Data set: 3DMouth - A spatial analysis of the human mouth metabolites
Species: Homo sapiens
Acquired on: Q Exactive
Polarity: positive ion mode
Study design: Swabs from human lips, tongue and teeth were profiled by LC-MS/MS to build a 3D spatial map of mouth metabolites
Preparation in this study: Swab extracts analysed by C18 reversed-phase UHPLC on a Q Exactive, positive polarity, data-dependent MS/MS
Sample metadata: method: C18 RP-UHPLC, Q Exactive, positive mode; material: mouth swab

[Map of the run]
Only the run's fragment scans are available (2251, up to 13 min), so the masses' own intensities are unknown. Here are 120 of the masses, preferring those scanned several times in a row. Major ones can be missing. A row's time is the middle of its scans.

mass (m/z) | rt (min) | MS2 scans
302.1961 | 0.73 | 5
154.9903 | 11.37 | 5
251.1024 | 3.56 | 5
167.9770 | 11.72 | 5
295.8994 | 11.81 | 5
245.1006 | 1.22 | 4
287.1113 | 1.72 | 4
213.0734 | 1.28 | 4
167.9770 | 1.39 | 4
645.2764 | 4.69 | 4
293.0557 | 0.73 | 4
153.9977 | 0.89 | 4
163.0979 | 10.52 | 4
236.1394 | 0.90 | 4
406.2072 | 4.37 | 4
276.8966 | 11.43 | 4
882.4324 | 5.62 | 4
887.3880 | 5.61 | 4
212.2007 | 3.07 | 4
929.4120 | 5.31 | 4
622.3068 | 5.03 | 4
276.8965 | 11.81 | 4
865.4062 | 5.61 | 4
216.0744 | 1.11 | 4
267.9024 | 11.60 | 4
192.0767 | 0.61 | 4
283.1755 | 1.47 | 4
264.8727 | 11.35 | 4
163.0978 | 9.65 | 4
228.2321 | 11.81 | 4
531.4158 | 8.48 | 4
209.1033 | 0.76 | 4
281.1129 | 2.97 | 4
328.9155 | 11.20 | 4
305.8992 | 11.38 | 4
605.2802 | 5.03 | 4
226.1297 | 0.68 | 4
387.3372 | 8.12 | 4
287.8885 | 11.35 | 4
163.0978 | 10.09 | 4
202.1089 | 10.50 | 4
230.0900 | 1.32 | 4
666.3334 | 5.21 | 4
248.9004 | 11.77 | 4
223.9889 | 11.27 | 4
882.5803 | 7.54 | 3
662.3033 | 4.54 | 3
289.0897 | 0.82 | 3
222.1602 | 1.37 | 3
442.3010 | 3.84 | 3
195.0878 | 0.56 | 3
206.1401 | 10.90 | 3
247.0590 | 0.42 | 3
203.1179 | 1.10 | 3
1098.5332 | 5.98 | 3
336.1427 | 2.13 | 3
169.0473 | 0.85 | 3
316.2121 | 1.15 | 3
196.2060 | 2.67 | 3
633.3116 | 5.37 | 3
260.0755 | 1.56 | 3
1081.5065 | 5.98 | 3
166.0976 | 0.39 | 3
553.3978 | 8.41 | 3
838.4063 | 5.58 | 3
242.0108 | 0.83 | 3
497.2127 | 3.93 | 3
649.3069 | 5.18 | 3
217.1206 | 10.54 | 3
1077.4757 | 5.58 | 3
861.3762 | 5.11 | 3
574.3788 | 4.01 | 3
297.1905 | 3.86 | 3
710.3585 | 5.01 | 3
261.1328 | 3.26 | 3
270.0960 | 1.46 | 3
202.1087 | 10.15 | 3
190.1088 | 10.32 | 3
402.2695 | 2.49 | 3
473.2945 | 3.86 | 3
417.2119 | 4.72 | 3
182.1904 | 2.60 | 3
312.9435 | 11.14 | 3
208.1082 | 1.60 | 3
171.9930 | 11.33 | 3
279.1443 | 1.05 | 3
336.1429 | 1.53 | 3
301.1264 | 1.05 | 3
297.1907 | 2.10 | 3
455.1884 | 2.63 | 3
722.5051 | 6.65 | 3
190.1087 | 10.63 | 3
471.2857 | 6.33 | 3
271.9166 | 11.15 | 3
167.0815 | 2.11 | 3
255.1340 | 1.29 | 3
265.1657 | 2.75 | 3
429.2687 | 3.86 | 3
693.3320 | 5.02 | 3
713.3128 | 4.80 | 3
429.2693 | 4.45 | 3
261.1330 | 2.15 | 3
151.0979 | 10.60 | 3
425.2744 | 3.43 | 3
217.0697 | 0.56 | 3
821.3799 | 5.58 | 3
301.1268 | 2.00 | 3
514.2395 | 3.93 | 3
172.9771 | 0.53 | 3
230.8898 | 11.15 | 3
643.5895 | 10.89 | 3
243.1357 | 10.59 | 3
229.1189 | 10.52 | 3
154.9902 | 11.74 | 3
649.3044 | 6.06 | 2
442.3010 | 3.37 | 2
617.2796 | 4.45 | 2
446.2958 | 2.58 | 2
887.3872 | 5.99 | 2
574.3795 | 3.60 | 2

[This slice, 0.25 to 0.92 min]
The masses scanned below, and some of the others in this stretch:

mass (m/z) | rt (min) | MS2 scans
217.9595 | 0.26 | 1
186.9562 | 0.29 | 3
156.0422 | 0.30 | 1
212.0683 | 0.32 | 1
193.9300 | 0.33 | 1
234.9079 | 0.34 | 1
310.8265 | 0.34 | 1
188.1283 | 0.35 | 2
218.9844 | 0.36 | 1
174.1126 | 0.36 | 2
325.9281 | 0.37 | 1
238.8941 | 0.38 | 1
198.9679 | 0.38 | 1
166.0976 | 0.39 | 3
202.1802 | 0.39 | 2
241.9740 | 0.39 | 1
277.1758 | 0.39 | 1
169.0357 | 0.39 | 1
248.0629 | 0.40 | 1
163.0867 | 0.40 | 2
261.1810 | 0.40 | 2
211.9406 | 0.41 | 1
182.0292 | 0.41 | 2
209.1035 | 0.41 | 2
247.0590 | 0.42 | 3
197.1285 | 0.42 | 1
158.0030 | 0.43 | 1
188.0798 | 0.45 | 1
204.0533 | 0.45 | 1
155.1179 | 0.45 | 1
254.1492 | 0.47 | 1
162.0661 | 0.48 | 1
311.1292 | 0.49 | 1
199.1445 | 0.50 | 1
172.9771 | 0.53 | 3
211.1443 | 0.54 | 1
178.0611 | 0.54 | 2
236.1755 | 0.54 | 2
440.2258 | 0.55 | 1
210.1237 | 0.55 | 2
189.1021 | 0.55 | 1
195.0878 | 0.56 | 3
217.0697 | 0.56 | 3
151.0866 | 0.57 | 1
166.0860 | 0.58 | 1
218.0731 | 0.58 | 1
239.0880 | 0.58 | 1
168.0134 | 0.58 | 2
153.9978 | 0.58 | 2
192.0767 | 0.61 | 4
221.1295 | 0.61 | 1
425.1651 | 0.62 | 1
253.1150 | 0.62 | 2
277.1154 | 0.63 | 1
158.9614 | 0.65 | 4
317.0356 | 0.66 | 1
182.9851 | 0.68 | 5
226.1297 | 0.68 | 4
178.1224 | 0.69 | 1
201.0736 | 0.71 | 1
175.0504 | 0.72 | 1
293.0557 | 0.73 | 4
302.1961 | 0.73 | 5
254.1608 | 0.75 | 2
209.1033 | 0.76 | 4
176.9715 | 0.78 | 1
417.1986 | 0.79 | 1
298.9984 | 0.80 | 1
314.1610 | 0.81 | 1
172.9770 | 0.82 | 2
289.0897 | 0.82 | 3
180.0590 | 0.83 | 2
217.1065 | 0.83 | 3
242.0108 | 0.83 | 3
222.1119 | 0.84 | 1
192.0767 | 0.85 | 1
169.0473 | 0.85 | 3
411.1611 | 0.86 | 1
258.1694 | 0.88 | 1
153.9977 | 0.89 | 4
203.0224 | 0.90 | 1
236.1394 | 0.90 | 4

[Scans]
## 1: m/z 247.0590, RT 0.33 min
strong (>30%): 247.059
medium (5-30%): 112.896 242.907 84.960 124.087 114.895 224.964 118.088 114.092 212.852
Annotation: Fragments with one fitting formula: 124.087 C6H10N3+, 114.092 C6H12NO+.

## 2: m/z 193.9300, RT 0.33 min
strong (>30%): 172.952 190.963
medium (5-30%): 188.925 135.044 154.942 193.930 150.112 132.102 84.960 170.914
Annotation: Reads as inorganic or metal-containing ion. Confidence 0.65.

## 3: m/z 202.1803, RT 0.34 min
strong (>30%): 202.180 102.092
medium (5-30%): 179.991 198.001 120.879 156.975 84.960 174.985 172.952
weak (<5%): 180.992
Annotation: Tentatively 4-Hydroxy-1-(2-hydroxyethyl)-2,2,6,6-tetramethylpiperidine, CC1(C)CC(O)CC(C)(C)N1CCO or a related isomer (C11H23NO2, [M+H]+).

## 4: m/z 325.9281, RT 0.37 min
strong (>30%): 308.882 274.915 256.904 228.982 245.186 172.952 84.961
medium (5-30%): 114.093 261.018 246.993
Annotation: Reads as inorganic or metal-containing ion. Confidence 0.65.

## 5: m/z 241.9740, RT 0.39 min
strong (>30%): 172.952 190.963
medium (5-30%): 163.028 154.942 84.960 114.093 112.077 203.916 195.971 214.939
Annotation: Reads as inorganic or metal-containing ion. Confidence 0.80.

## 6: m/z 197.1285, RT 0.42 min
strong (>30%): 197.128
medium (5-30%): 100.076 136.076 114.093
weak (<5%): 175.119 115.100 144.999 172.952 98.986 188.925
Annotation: Ion formula probably C10H17N2O2+.

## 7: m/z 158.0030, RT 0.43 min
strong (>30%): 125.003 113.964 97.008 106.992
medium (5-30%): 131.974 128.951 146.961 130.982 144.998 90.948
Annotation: Reads as inorganic or metal-containing ion. Confidence 0.80.

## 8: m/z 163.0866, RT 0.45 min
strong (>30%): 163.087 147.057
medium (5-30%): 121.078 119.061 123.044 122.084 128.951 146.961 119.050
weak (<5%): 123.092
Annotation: Composition C9H11N2O+; not identified further. A better scan would help confirm this.

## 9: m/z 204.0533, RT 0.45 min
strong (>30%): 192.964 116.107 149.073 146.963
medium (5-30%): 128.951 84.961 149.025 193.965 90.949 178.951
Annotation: Ion formula probably C8H11KN3O+. This ion alone may not settle the call. Some main peaks are unassigned, so the spectrum may be mixed.

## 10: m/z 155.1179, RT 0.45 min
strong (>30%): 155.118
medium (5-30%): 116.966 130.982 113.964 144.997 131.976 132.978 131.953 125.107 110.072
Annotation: Likely formula C8H14N2O ([M+H]+, ion C8H15N2O+).

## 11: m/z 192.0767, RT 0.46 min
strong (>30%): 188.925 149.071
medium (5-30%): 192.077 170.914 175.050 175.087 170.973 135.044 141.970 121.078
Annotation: Ion formula probably C9H10N3O2+. Some main peaks are unassigned, so the spectrum may be mixed.

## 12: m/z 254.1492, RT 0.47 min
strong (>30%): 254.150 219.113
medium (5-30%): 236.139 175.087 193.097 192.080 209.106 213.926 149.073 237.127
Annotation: Neutral losses: H2O to 236.139, H2O + NH3 to 219.113. Candidate ion formulas, none certain: C12H20N3O3+, score 0.75. The first would be C12H19N3O3 as [M+H]+. If C12H20N3O3+: assigned product ions: 236.139 C12H18N3O2+, 219.113 C12H15N2O2+, 193.097 C10H13N2O2+, 175.087 C10H11N2O+.

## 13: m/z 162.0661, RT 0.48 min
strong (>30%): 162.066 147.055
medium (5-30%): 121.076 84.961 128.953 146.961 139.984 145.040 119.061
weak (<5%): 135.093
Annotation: Composition C8H8N3O+; not identified further. A better scan would help confirm this.

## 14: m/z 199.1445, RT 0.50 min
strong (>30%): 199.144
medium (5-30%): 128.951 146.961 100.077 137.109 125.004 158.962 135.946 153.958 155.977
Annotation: Ion formula probably C10H19N2O2+. The call may need more than this one scan.

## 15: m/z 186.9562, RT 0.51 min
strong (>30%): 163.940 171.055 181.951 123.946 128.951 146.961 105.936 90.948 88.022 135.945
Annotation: Reads as inorganic or metal-containing ion. Confidence 0.80.

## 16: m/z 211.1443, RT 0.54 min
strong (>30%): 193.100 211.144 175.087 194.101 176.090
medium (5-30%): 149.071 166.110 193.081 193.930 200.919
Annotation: Likely formula C11H18N2O2 ([M+H]+, ion C11H19N2O2+). Some main peaks are unassigned, so the spectrum may be mixed.

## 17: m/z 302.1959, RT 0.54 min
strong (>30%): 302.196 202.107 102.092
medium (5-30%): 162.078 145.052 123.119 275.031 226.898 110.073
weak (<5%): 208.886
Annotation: Likely formula C15H27NO5 ([M+H]+, ion C15H28NO5+). A better scan would help confirm this. Confidence 0.75.
Peak formulas, by exact mass: 102.092 C5H12NO+; 145.052 C9H7NO+•; 202.107 C9H16NO4+ (loss of C6H12O); 302.196 precursor

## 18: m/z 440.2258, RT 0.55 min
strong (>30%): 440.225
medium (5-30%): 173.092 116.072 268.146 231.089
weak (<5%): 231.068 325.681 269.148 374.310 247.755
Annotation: Likely formula C18H29N7O6 ([M+H]+, ion C18H30N7O6+). Confidence 0.89. Likely class: Polypeptides. A better scan would help confirm this.
Structure candidates for C18H29N7O6 [M+H]+, most likely first: 0.15 N=C(N)NCCCC(NC(=O)C1CCC(=O)N1)C(=O)NCC(=O)N1CCCC1C(=O)O (in silico); 0.85 other
Peak formulas, by exact mass: 173.092 C7H13N2O3+; 268.146 C16H18N3O+; 440.225 precursor

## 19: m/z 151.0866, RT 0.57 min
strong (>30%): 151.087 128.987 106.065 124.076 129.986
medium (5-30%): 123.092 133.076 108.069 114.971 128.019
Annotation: Likely formula C8H10N2O ([M+H]+, ion C8H11N2O+). Confidence 0.94.
Peak formulas, by exact mass: 106.065 C7H8N+ (loss of CH3NO); 108.069 C6H8N2+•; 123.092 C7H11N2+ (loss of CO); 124.076 C7H10NO+ (loss of HCN); 151.087 precursor

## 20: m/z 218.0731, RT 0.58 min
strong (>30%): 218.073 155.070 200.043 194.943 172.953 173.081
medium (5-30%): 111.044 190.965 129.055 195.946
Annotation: No annotation.

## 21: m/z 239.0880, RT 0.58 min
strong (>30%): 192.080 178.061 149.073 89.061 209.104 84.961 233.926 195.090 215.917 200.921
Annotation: No confident match or formula.

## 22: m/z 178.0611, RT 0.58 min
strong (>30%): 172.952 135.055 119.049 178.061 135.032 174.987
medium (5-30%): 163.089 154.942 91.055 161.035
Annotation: Composition C8H8N3O2+; not identified further.

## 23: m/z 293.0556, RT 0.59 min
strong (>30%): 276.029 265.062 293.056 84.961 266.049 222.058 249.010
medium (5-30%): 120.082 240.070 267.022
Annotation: Probably not a sample metabolite as such: iron adduct ion, FeC10H18N2O3Na+. Confidence 0.80.

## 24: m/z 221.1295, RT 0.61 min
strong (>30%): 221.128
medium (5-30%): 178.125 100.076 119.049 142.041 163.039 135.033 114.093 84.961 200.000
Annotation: Composition C12H17N2O2+; not identified further. A better scan would help confirm this.

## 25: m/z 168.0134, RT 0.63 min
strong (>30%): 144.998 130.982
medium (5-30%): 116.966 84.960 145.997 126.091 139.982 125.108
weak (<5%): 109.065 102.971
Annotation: Reads as inorganic or metal-containing ion. A better scan would help confirm this. Confidence 0.78.

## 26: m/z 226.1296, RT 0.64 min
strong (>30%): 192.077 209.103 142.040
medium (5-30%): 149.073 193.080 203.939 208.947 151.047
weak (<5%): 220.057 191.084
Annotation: Composition C9H16N5O2+; not identified further. This ion alone may not settle the call. Some main peaks are unassigned, so the spectrum may be mixed.

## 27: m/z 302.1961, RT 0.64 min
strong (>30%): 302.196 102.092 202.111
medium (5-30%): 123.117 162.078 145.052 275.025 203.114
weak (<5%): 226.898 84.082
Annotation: Likely formula C15H27NO5 ([M+H]+, ion C15H28NO5+). A better scan would help confirm this. Confidence 0.81.
Structure candidates for C15H27NO5 [M+H]+, most likely first: 0.23 CC1(C)CC(O)CC(C)(C)N1CCOC(=O)CCC(=O)O; 0.77 other
Peak formulas, by exact mass: 102.092 C5H12NO+; 123.117 C9H15+ (loss of C6H13NO5); 302.196 precursor

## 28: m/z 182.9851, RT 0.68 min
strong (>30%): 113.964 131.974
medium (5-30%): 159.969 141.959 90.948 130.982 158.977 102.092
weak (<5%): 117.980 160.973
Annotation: Reads as inorganic or metal-containing ion. Confidence 0.80.

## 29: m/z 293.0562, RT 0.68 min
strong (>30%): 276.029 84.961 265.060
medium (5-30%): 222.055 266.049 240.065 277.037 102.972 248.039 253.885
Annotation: Probably not a sample metabolite as such: iron adduct ion, FeC10H18N2O3Na+. Confidence 0.80.

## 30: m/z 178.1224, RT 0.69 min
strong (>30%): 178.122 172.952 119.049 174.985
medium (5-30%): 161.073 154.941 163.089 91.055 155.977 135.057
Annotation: Ion formula probably C11H16NO+. Some main peaks are unassigned, so the spectrum may be mixed.

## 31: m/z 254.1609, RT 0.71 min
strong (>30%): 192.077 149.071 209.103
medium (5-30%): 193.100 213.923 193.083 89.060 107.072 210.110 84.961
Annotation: Neutral losses: C2H7N to 209.103. Fragments with one fitting formula: 89.060 C4H9O2+.

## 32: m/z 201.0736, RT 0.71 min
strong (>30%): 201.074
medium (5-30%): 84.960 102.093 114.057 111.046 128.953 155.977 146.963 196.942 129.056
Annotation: Ion formula probably C7H14NaO5+. The call may need more than this one scan. Some main peaks are unassigned, so the spectrum may be mixed.

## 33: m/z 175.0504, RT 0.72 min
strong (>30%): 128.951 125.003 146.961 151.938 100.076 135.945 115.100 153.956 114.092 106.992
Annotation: Fragments with one fitting formula: 100.076 C5H10NO+.

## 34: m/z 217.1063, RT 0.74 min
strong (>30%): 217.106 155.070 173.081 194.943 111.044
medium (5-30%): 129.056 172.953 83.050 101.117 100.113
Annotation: Fragments with one fitting formula: 111.044 C6H7O2+, 83.050 C5H7O+.

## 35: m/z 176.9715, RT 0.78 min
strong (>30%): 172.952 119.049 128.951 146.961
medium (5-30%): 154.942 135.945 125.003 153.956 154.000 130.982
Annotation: Probably not a sample metabolite as such: iron adduct ion, FeC3H7NO4+. Confidence 0.94.

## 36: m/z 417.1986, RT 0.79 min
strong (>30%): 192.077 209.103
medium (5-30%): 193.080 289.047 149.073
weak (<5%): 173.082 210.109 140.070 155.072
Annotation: Ion formula probably C18H25N8O4+. This ion alone may not settle the call. Confidence 0.77.
Peak formulas, by exact mass: 192.077 C9H10N3O2+; 209.103 C9H13N4O2+

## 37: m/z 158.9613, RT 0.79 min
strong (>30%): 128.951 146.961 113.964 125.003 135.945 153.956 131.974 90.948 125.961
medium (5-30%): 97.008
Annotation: Reads as salt cluster ion. Confidence 0.80.

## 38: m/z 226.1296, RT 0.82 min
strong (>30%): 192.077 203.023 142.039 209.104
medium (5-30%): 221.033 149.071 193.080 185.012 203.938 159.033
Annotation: Ion formula probably C9H16N5O2+. Some main peaks are unassigned, so the spectrum may be mixed.

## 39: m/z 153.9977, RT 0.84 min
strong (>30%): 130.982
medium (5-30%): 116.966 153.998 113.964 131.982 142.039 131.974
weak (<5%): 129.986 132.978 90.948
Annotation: Reads as inorganic or metal-containing ion. Confidence 0.80.

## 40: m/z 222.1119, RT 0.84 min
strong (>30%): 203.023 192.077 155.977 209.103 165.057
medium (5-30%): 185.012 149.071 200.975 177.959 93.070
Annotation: Composition C12H16NO3+; not identified further. A better scan would help confirm this. Some main peaks are unassigned, so the spectrum may be mixed.

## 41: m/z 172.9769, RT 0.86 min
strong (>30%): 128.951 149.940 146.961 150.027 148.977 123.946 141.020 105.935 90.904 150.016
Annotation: Reads as inorganic or metal-containing ion. Confidence 0.80.

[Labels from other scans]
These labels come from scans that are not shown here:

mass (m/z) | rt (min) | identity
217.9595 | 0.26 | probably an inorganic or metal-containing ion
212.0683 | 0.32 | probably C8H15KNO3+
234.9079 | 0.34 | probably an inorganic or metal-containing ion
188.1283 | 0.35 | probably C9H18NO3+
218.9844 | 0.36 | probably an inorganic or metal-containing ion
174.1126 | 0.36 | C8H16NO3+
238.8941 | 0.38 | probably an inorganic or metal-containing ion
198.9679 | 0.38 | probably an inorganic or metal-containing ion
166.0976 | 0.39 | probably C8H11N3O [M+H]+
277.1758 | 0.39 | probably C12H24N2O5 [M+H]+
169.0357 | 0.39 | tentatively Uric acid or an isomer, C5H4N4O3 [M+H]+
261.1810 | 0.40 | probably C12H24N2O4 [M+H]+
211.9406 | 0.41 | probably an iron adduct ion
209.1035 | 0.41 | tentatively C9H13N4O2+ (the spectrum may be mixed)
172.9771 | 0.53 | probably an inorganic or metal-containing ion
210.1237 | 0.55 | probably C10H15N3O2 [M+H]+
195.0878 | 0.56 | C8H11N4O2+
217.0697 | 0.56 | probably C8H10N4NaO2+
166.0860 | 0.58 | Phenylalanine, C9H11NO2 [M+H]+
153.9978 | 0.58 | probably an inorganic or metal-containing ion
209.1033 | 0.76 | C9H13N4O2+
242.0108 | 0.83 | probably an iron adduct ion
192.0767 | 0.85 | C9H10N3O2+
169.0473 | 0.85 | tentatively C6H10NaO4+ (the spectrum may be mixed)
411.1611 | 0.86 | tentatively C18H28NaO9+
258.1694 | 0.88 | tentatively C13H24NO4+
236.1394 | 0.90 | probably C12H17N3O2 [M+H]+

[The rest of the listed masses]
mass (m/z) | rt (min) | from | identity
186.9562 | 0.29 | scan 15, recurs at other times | probably an inorganic or metal-containing ion (perhaps background, or a peak's tail)
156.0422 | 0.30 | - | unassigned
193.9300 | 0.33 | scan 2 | probably an inorganic or metal-containing ion
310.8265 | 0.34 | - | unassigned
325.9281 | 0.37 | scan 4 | probably an inorganic or metal-containing ion
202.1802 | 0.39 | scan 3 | tentatively 4-Hydroxy-1-(2-hydroxyethyl)-2,2,6,6-tetramethylpiperidine or an isomer, C11H23NO2 [M+H]+, usually a lab contaminant
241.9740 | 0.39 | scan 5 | probably an inorganic or metal-containing ion
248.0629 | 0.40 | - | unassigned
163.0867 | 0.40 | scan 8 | probably C9H11N2O+
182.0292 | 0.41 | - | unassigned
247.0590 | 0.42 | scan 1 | unassigned
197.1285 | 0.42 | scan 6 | tentatively C10H17N2O2+
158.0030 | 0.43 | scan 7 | probably an inorganic or metal-containing ion
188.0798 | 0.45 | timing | probably [M+Na]+ of the molecule that gives 166.0976 (C8H11N3O)
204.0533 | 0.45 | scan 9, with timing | probably [M+K]+ of the molecule that gives 166.0976 (C8H11N3O)
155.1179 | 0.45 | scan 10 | probably C8H14N2O [M+H]+
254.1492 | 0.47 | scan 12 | unassigned
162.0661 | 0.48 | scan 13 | probably C8H8N3O+
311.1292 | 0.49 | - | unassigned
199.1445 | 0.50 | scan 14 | tentatively C10H19N2O2+
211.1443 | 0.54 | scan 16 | probably C11H18N2O2 [M+H]+ (the spectrum may be mixed)
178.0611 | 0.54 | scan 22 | probably C8H8N3O2+
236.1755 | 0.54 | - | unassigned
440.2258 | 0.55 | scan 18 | probably C18H29N7O6 [M+H]+
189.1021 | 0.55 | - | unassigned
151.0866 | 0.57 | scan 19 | probably C8H10N2O [M+H]+
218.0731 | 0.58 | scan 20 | unassigned
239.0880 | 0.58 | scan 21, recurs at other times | unassigned (perhaps background, or a peak's tail)
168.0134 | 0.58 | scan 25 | probably an inorganic or metal-containing ion
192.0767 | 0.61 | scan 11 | tentatively C9H10N3O2+ (the spectrum may be mixed)
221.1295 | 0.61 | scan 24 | probably C12H17N2O2+
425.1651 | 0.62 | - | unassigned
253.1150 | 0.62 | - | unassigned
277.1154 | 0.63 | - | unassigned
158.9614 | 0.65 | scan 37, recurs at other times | probably a salt cluster ion (perhaps background, or a peak's tail)
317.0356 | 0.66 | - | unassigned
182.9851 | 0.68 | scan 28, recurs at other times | probably an inorganic or metal-containing ion (perhaps background, or a peak's tail)
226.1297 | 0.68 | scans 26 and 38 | probably C9H16N5O2+ (the spectrum may be mixed)
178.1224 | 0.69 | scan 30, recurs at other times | tentatively C11H16NO+ (the spectrum may be mixed) (perhaps background, or a peak's tail)
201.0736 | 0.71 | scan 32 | tentatively C7H14NaO5+ (the spectrum may be mixed)
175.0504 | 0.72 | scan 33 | unassigned
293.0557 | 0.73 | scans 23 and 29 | probably an iron adduct ion
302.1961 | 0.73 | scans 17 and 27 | probably C15H27NO5 [M+H]+
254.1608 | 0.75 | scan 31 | unassigned
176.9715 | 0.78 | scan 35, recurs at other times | probably an iron adduct ion (perhaps background, or a peak's tail)
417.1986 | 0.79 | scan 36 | tentatively C18H25N8O4+
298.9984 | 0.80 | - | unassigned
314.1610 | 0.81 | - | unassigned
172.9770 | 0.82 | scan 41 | probably an inorganic or metal-containing ion
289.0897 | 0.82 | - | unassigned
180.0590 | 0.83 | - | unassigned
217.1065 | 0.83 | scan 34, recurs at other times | unassigned (perhaps background, or a peak's tail)
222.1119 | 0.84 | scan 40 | probably C12H16NO3+ (the spectrum may be mixed)
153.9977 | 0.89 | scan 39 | probably an inorganic or metal-containing ion
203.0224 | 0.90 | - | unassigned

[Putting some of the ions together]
- At 0.39 min, 3 masses probably come from one molecule, C8H11N3O: 166.0976 [M+H]+, 188.0798 [M+Na]+ and 204.0533 [M+K]+.